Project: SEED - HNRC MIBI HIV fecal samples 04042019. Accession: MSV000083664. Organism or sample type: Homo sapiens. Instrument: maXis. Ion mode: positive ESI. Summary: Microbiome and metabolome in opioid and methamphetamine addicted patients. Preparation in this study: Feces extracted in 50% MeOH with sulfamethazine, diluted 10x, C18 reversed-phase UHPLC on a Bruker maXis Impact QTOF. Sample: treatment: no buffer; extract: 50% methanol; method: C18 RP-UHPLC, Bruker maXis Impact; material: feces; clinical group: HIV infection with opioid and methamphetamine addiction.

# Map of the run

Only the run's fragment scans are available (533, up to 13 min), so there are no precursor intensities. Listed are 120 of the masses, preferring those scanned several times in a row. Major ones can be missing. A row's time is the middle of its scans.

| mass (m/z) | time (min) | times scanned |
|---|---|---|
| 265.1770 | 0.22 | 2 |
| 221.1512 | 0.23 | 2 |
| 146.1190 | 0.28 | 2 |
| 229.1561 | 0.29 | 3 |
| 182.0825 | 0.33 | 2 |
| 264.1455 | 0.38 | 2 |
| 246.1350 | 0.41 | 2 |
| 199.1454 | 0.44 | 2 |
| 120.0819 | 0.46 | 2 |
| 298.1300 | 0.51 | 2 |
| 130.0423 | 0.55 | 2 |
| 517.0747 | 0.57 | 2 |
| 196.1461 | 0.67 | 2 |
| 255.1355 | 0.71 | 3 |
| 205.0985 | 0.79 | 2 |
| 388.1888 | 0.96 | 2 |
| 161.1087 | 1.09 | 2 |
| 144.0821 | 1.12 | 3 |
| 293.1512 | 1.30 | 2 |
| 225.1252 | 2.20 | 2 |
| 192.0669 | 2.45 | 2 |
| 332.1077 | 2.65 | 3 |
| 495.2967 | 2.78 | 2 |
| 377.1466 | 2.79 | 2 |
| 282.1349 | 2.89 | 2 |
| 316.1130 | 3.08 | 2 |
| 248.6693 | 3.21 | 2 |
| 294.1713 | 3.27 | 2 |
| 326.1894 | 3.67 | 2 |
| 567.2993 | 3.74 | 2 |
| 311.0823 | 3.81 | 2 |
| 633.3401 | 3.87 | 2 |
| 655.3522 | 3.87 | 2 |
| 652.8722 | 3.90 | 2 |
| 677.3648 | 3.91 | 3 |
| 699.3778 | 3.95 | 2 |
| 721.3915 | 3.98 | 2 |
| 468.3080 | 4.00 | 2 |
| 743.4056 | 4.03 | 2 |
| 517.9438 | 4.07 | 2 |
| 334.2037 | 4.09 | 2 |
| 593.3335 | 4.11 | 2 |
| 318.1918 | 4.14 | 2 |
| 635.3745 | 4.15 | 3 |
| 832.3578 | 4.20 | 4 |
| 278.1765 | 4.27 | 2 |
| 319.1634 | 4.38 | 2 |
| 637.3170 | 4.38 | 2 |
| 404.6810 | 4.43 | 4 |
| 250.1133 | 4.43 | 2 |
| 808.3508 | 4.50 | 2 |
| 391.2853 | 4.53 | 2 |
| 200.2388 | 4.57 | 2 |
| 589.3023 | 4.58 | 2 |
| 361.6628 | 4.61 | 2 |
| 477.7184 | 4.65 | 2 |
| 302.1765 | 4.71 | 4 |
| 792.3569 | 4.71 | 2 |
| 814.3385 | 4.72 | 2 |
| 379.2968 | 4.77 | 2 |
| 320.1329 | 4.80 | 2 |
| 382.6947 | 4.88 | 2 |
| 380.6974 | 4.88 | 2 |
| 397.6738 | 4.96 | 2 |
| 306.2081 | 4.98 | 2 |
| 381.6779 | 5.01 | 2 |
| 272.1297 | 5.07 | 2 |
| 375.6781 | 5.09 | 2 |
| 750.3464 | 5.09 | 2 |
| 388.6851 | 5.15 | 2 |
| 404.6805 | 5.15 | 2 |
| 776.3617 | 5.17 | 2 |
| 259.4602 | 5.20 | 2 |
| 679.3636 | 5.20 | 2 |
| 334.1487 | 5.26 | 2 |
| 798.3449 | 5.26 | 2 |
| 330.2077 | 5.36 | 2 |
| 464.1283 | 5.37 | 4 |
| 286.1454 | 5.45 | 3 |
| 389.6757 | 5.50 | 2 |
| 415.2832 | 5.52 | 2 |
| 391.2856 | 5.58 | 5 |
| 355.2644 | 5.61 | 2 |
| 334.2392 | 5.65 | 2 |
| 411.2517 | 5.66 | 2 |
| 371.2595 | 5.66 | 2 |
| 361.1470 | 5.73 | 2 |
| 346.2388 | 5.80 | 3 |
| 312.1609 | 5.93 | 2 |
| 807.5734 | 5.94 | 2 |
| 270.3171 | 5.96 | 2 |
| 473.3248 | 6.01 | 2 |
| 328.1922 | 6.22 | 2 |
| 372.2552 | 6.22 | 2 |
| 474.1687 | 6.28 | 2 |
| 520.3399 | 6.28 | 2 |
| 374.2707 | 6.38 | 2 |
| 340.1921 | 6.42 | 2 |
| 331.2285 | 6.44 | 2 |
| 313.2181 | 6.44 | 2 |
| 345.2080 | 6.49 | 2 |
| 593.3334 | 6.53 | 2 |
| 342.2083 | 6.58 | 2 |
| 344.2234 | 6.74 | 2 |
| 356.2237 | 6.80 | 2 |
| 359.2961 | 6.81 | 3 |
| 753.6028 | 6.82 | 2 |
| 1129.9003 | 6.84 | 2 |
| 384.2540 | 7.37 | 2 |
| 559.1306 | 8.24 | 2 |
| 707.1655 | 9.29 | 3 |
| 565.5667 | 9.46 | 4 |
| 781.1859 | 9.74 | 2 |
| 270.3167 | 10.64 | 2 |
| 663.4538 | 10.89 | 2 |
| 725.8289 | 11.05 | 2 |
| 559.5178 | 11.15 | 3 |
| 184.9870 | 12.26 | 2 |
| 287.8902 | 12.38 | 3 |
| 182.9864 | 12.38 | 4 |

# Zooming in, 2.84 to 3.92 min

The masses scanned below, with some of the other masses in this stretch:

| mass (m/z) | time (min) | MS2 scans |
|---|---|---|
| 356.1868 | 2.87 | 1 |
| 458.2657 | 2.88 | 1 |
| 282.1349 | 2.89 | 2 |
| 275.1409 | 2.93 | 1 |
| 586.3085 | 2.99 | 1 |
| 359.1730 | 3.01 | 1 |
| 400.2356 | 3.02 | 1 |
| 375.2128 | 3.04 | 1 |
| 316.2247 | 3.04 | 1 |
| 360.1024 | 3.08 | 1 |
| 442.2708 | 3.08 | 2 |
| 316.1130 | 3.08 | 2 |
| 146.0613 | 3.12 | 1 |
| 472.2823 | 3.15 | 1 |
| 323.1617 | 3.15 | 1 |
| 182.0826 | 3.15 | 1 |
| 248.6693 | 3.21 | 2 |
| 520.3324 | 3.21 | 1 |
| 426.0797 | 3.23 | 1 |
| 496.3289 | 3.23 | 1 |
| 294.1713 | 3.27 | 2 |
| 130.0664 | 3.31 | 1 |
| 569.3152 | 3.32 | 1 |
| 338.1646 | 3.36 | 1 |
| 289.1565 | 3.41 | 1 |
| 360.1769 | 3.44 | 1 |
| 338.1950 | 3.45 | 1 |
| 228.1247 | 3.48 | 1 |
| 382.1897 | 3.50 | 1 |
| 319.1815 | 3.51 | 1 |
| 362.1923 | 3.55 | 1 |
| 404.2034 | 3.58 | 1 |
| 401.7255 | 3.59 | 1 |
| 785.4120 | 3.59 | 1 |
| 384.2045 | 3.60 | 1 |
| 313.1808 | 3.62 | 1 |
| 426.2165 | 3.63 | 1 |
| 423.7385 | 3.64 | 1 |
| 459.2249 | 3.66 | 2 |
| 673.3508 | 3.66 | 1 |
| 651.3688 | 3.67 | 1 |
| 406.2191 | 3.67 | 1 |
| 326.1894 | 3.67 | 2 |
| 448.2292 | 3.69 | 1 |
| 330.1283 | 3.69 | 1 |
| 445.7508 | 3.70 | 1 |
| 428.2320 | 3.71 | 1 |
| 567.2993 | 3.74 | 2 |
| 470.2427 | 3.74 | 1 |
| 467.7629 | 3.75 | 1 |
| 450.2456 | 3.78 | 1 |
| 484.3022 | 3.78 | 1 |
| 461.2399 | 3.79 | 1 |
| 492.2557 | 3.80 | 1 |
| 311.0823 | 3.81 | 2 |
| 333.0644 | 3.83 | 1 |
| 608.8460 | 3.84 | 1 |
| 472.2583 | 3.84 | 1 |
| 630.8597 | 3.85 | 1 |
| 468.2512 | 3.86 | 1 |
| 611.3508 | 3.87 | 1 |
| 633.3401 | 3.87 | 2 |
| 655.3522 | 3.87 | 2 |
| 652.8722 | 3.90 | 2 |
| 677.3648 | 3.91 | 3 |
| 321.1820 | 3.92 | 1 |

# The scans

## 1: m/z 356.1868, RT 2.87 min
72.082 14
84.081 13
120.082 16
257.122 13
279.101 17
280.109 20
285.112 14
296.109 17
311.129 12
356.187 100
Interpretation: Ion formula C21H26NO4+; adduct and structure open.
Fragment ions:
  72.082 = C4H10N+
  84.081 = C5H10N+
  120.082 = C8H10N+
  285.112 = C17H17O4+ (loss of C4H9N)
  311.129 = C19H19O4+ (loss of C2H7N)
  356.187 = C21H26NO4+ (precursor)

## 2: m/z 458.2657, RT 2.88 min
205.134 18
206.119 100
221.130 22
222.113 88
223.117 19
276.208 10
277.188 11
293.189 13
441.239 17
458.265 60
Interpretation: Ion C25H36N3O5+, likely [M+H]+ of C25H35N3O5; structure open. Class: Phenols.
Fragment ions:
  205.134 = C12H17N2O+
  206.119 = C12H16NO2+
  221.130 = C12H17N2O2+
  222.113 = C12H16NO3+
  276.208 = C16H26N3O+
  293.189 = C16H25N2O3+
  441.239 = C25H33N2O5+ (loss of NH3)
  458.265 = C25H36N3O5+ (precursor)

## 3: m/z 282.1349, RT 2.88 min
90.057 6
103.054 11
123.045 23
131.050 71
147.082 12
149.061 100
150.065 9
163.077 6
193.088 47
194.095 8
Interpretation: Ion formula C14H20NO5+; adduct and structure open.
Fragment ions:
  90.057 = C3H8NO2+
  103.054 = C8H7+
  123.045 = C7H7O2+
  131.050 = C9H7O+
  147.082 = C10H11O+
  149.061 = C9H9O2+
  163.077 = C10H11O2+
  193.088 = C11H13O3+ (loss of C3H7NO2)

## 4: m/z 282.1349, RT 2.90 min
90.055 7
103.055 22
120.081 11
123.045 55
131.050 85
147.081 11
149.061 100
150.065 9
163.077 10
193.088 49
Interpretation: Ion C14H20NO5+, likely [M+H]+ of C14H19NO5; structure open.
Fragment ions:
  90.055 = C3H8NO2+
  103.055 = C8H7+
  120.081 = C8H10N+
  123.045 = C7H7O2+
  131.050 = C9H7O+
  147.081 = C10H11O+
  149.061 = C9H9O2+
  163.077 = C10H11O2+
  193.088 = C11H13O3+ (loss of C3H7NO2)
Chance of each structure for C14H19NO5 [M+H]+:
  CC(NC(=O)CCCCc1ccc(O)c(O)c1)C(=O)O (in silico), p=21%
  none of these, p=79%

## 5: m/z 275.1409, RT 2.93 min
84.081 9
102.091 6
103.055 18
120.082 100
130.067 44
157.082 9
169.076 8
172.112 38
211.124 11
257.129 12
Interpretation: Formula only (level 4): C15H18N2O3, [M+H]+.
Fragment ions:
  84.081 = C5H10N+
  102.091 = C5H12NO+
  103.055 = C8H7+
  120.082 = C8H10N+
  130.067 = C9H8N+
  169.076 = C11H9N2+
  172.112 = C12H14N+
  211.124 = C14H15N2+ (loss of CH2O2 + H2O)
  257.129 = C15H17N2O2+ (loss of H2O)

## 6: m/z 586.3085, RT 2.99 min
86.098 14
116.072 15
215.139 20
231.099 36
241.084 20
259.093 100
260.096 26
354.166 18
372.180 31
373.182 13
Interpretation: Tentative composition C26H44N5O10+.
Fragment ions:
  86.098 = C5H12N+
  116.072 = C5H10NO2+
  231.099 = C9H15N2O5+
  241.084 = C10H13N2O5+
  372.180 = C16H26N3O7+

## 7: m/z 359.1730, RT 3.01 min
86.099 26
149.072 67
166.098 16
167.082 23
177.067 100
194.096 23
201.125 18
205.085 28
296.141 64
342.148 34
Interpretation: Tentative composition C18H23N4O4+.
Fragment ions:
  86.099 = C5H12N+
  149.072 = C8H9N2O+
  166.098 = C8H12N3O+
  167.082 = C8H11N2O2+
  177.067 = C9H9N2O2+
  201.125 = C9H17N2O3+
  296.141 = C17H18N3O2+ (loss of CH5NO2)
  342.148 = C18H20N3O4+ (loss of NH3)

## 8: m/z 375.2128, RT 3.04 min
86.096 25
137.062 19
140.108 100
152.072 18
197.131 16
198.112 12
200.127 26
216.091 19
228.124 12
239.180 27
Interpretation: Fragments with one fitting formula: 86.096 C5H12N+. No formula scored well. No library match.

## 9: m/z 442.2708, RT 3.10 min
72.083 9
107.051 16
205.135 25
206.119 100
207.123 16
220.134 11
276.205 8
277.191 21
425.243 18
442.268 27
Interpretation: Ion C25H36N3O4+, likely [M+H]+ of C25H35N3O4; structure open. Class: Phenols.
Fragment ions:
  72.083 = C4H10N+
  107.051 = C7H7O+
  205.135 = C12H17N2O+
  206.119 = C12H16NO2+
  220.134 = C13H18NO2+
  277.191 = C16H25N2O2+
  425.243 = C25H33N2O4+ (loss of NH3)
Chance of each structure for C25H35N3O4 [M+H]+:
  NCCCCN(CCCNC(=O)CCc1ccc(O)cc1)C(=O)CCc1ccc(O)cc1 (in silico), p=11%
  O=C(CCc1ccc(O)cc1)NCCCCNCCCNC(=O)CCc1ccc(O)cc1 (in silico), p=5%
  none of these, p=84%

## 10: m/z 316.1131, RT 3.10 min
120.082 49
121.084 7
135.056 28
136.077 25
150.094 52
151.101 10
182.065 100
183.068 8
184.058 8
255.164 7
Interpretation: [M+H]+ of C16H17N3O2S, probably 5-O-Desmethyl Omeprazole Sulfide, COc1c(C)cnc(CSc2nc3ccc(O)cc3[nH]2)c1C. Class: Benzimidazoles.
Fragment ions:
  120.082 = C8H10N+
  135.056 = C7H7N2O+
  136.077 = C8H10NO+
  150.094 = C9H12NO+
  182.065 = C9H12NOS+
Chance of each structure for C16H17N3O2S [M+H]+:
  5-O-Desmethyl Omeprazole Sulfide, COc1c(C)cnc(CSc2nc3ccc(O)cc3[nH]2)c1C, p=75%
  none of these, p=25%

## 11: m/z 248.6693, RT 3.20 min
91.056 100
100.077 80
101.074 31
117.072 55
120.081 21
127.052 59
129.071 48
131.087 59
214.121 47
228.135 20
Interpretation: No formula scored well. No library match.

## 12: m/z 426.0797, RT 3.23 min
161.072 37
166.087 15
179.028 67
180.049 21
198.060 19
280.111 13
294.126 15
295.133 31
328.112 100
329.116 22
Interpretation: Ion C17H20N3O6S2+, likely [M+H]+ of C17H19N3O6S2; structure open. Class: Benzimidazoles.
Fragment ions:
  161.072 = C9H9N2O+
  166.087 = C9H12NO2+
  179.028 = C8H7N2OS+
  180.049 = C9H10NOS+
  198.060 = C9H12NO2S+
  280.111 = C16H14N3O2+
  295.133 = C14H19N2O5+

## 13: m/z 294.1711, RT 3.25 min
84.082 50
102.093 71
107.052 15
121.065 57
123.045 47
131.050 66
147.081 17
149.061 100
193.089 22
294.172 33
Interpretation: Tentative composition C16H24NO4+. A better scan would help confirm this.
Fragment ions:
  84.082 = C5H10N+
  102.093 = C5H12NO+
  107.052 = C7H7O+
  121.065 = C8H9O+
  123.045 = C7H7O2+
  131.050 = C9H7O+
  147.081 = C10H11O+
  149.061 = C9H9O2+
  193.089 = C11H13O3+
  294.172 = C16H24NO4+ (precursor)

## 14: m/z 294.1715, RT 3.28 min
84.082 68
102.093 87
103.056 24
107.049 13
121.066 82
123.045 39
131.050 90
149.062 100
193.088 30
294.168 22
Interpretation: Tentative composition C16H24NO4+.
Fragment ions:
  84.082 = C5H10N+
  102.093 = C5H12NO+
  103.056 = C8H7+
  107.049 = C7H7O+
  121.066 = C8H9O+
  123.045 = C7H7O2+
  131.050 = C9H7O+
  149.062 = C9H9O2+
  193.088 = C11H13O3+

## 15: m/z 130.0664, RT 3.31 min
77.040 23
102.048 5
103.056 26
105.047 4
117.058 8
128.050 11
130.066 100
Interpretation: Ion C9H8N+, likely [M+H]+ of C9H7N; structure open.
Fragment ions:
  77.040 = C6H5+ (loss of C3H3N)
  103.056 = C8H7+ (loss of HCN)
  130.066 = C9H8N+ (precursor)
Chance of each structure for C9H7N [M+H]+:
  Isoquinoline, c1ccc2cnccc2c1, p=32%
  Quinoline, c1ccc2ncccc2c1, p=10%
  none of these, p=58%

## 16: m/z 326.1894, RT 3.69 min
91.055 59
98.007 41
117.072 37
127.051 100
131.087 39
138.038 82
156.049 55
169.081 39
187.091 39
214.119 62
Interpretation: Fragments with one fitting formula: 131.087 C10H11+, 117.072 C9H9+, 91.055 C7H7+. No formula scored well. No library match.

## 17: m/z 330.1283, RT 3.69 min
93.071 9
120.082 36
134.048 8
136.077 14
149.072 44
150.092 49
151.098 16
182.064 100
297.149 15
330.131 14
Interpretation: Putatively Ufiprazole (C17H19N3O2S, [M+H]+): COc1ccc2[nH]c(SCc3ncc(C)c(OC)c3C)nc2c1. (Benzimidazoles).
Fragment ions:
  93.071 = C7H9+
  120.082 = C8H10N+
  136.077 = C8H10NO+
  149.072 = C8H9N2O+
  150.092 = C9H12NO+
  182.064 = C9H12NOS+
  330.131 = C17H20N3O2S+ (precursor)

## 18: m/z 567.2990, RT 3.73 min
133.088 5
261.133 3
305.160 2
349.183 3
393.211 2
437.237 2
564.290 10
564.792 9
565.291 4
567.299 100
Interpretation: No formula scored well. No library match.

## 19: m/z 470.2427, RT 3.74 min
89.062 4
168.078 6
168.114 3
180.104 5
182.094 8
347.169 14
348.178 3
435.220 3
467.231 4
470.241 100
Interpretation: Fragments with one fitting formula: 89.062 C4H9O2+. No formula scored well. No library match.

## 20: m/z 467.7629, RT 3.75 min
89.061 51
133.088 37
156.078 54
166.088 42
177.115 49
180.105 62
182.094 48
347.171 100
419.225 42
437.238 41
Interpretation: Fragments with one fitting formula: 89.061 C4H9O2+. No formula scored well. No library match.

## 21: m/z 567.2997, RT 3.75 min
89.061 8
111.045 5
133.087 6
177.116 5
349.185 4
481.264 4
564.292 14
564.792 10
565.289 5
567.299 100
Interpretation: Fragments with one fitting formula: 89.061 C4H9O2+. No formula scored well. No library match.

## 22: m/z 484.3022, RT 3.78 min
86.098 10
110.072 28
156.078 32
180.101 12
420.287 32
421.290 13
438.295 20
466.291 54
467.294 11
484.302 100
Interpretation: Tentative composition C24H42N3O7+. A better scan would help confirm this.
Fragment ions:
  86.098 = C5H12N+
  110.072 = C5H8N3+
  156.078 = C6H10N3O2+
  420.287 = C23H38N3O4+ (loss of CH2O2 + H2O)
  466.291 = C24H40N3O6+ (loss of H2O)
  484.302 = C24H42N3O7+ (precursor)

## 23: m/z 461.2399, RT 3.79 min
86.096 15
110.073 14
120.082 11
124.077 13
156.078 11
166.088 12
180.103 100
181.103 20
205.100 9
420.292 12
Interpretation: Fragments with one fitting formula: 120.082 C8H10N+, 86.096 C5H12N+. No formula scored well. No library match.

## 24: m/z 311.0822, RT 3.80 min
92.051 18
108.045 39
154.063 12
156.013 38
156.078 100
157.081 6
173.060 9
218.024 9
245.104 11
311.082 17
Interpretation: [M+H]+ of C12H14N4O4S, probably Sulfadimethoxine, COc1cc(NS(=O)(=O)c2ccc(N)cc2)nc(OC)n1. Class: Benzene and substituted derivatives.
Fragment ions:
  92.051 = C6H6N+
  108.045 = C6H6NO+
  154.063 = C6H8N3O2+
  156.013 = C6H6NO2S+
  156.078 = C6H10N3O2+
  218.024 = C6H8N3O4S+ (loss of C6H7N)
  245.104 = C12H13N4O2+ (loss of H2O2S)
  311.082 = C12H15N4O4S+ (precursor)
Chance of each structure for C12H14N4O4S [M+H]+:
  Sulfadimethoxine, COc1cc(NS(=O)(=O)c2ccc(N)cc2)nc(OC)n1, p=79%
  sulphamoprine, COc1cc(OC)nc(NS(=O)(=O)c2ccc(N)cc2)n1, p=9%
  Sulfadoxine, COc1ncnc(NS(=O)(=O)c2ccc(N)cc2)c1OC, p=5%
  none of these, p=7%

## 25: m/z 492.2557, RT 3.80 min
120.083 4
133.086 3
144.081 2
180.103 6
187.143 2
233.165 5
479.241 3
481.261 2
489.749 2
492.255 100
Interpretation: Fragments with one fitting formula: 120.083 C8H10N+. No formula scored well. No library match.

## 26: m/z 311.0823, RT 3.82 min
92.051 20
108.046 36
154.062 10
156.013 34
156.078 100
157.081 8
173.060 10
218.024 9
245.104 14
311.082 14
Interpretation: [M+H]+ of C12H14N4O4S, probably Sulfadimethoxine, COc1cc(NS(=O)(=O)c2ccc(N)cc2)nc(OC)n1. Class: Benzene and substituted derivatives.
Fragment ions:
  92.051 = C6H6N+
  108.046 = C6H6NO+
  154.062 = C6H8N3O2+
  156.013 = C6H6NO2S+
  156.078 = C6H10N3O2+
  218.024 = C6H8N3O4S+ (loss of C6H7N)
  245.104 = C12H13N4O2+ (loss of H2O2S)
  311.082 = C12H15N4O4S+ (precursor)
Chance of each structure for C12H14N4O4S [M+H]+:
  Sulfadimethoxine, COc1cc(NS(=O)(=O)c2ccc(N)cc2)nc(OC)n1, p=79%
  sulphamoprine, COc1cc(OC)nc(NS(=O)(=O)c2ccc(N)cc2)n1, p=9%
  Sulfadoxine, COc1ncnc(NS(=O)(=O)c2ccc(N)cc2)c1OC, p=5%
  none of these, p=7%

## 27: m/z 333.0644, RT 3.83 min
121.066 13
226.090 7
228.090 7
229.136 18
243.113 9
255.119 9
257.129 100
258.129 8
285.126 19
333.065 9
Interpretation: Appears at about the same time as scan 24, and the two masses fit one molecule, C12H14N4O4S, as [M+H]+ there and [M+Na]+ here. So this ion is probably C12H14N4NaO4S+.

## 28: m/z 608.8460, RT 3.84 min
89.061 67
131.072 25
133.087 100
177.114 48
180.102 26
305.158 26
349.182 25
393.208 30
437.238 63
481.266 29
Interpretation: Fragments with one fitting formula: 89.061 C4H9O2+. No formula scored well. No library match.

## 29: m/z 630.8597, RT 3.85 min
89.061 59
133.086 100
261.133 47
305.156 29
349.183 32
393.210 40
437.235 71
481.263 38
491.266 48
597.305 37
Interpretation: Fragments with one fitting formula: 89.061 C4H9O2+. No formula scored well. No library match.

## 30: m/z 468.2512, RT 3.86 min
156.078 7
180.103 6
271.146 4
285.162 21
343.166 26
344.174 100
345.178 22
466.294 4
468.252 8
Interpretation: Formula candidates: C26H34N3O5+, score 0.29. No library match.

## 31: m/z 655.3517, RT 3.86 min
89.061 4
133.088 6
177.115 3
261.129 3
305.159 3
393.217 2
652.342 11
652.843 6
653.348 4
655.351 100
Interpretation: Fragments with one fitting formula: 89.061 C4H9O2+. No formula scored well. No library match.

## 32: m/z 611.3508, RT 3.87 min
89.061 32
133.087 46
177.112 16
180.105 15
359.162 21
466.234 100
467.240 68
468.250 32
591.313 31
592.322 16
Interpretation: Tentative composition C33H47N4O7+. A better scan would help confirm this.
Fragment ions:
  180.105 = C10H14NO2+
  466.234 = C26H32N3O5+
  467.240 = C30H31N2O3+
  468.250 = C26H34N3O5+

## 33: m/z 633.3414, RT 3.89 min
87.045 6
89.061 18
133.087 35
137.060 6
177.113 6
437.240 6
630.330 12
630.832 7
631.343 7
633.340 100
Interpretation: Fragments with one fitting formula: 89.061 C4H9O2+, 87.045 C4H7O2+. No formula scored well. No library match.

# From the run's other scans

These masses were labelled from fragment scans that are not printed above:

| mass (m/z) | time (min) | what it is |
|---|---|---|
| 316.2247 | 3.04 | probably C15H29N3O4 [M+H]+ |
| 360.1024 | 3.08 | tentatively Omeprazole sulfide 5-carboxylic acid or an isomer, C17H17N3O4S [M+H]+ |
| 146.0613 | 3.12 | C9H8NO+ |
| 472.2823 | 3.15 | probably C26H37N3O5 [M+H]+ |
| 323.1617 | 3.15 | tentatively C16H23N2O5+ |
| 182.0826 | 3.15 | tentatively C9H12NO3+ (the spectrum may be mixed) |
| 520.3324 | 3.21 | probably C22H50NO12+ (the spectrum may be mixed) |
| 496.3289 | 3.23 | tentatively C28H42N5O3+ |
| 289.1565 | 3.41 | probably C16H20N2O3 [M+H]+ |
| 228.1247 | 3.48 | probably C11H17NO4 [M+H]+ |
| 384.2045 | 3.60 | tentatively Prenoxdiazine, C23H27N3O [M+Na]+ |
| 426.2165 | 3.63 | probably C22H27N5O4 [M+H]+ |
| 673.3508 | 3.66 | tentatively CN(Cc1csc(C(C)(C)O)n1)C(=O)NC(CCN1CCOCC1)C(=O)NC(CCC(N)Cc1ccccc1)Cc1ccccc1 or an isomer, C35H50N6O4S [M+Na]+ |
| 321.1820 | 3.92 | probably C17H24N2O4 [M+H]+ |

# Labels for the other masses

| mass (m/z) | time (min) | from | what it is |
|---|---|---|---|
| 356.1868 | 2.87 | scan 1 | C21H26NO4+ |
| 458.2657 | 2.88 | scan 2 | probably C25H35N3O5 [M+H]+ |
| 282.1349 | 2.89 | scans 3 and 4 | probably C14H19NO5 [M+H]+ |
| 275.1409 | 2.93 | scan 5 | probably C15H18N2O3 [M+H]+ |
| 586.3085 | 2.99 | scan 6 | tentatively C26H44N5O10+ |
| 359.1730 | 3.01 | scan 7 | tentatively C18H23N4O4+ |
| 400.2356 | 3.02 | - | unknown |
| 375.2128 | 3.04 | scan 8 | unknown |
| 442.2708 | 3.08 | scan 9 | probably C25H35N3O4 [M+H]+ |
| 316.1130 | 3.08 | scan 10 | likely 5-O-Desmethyl Omeprazole Sulfide, C16H17N3O2S [M+H]+ |
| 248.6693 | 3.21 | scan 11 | unknown |
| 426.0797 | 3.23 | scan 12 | probably C17H19N3O6S2 [M+H]+ |
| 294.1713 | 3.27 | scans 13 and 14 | tentatively C16H24NO4+ |
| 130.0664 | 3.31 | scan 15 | probably C9H7N [M+H]+ |
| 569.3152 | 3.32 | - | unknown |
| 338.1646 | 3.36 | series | probably a PEG-type polymer or detergent, in a series with steps of C2H4O |
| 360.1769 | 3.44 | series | probably a PEG-type polymer or detergent, in a series with steps of C2H4O |
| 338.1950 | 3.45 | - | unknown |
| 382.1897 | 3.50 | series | probably a PEG-type polymer or detergent, in a series with steps of C2H4O |
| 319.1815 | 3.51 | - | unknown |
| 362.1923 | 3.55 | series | probably a PEG-type polymer or detergent, in a series with steps of C2H4O |
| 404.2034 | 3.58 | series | probably a PEG-type polymer or detergent, in a series with steps of C2H4O |
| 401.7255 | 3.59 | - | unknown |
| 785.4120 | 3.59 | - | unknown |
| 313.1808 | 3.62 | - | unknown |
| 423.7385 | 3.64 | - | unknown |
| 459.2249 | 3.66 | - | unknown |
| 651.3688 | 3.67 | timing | probably [M+H]+ of the molecule that gives 673.3508 (C35H50N6O4S) |
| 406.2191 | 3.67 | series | probably a PEG-type polymer or detergent, in a series with steps of C2H4O |
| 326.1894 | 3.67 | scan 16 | unknown |
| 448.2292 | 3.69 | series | probably a PEG-type polymer or detergent, in a series with steps of C2H4O |
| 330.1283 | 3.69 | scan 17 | putatively Ufiprazole, C17H19N3O2S [M+H]+ |
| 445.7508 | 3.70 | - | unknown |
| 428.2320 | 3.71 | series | probably a PEG-type polymer or detergent, in a series with steps of C2H4O |
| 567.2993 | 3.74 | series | probably a PEG-type polymer or detergent, in a series with steps of C2H4O |
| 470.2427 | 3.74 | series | probably a PEG-type polymer or detergent, in a series with steps of C2H4O |
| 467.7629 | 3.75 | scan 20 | unknown |
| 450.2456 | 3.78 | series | probably a PEG-type polymer or detergent, in a series with steps of C2H4O |
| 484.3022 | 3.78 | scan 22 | tentatively C24H42N3O7+ |
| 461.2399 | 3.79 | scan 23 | unknown |
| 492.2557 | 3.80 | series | probably a PEG-type polymer or detergent, in a series with steps of C2H4O |
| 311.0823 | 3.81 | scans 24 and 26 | likely Sulfadimethoxine, C12H14N4O4S [M+H]+, often an added standard |
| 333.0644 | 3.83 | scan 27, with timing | probably [M+Na]+ of the molecule that gives 311.0823 (likely Sulfadimethoxine), often an added standard |
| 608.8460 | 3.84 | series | probably a PEG-type polymer or detergent, in a series with steps of C2H4O |
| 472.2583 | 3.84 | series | probably a PEG-type polymer or detergent, in a series with steps of C2H4O |
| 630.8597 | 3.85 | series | probably a PEG-type polymer or detergent, in a series with steps of C2H4O |
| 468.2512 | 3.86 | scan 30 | unknown |
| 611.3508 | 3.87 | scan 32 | tentatively C33H47N4O7+ |
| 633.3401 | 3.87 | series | probably a PEG-type polymer or detergent, in a series with steps of C2H4O |
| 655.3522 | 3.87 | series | probably a PEG-type polymer or detergent, in a series with steps of C2H4O |
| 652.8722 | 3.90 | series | probably a PEG-type polymer or detergent, in a series with steps of C2H4O |
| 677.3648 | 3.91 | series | probably a PEG-type polymer or detergent, in a series with steps of C2H4O |

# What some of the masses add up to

- At 3.66 min, 2 masses probably come from one molecule, tentatively CN(Cc1csc(C(C)(C)O)n1)C(=O)NC(CCN1CCOCC1)C(=O)NC(CCC(N)Cc1ccccc1)Cc1ccccc1 or an isomer (C35H50N6O4S): 673.3508 [M+Na]+ and 651.3688 [M+H]+.
- At 3.81 min, 2 masses probably come from one molecule, likely Sulfadimethoxine (C12H14N4O4S), often an added standard: 311.0823 [M+H]+ and 333.0644 [M+Na]+.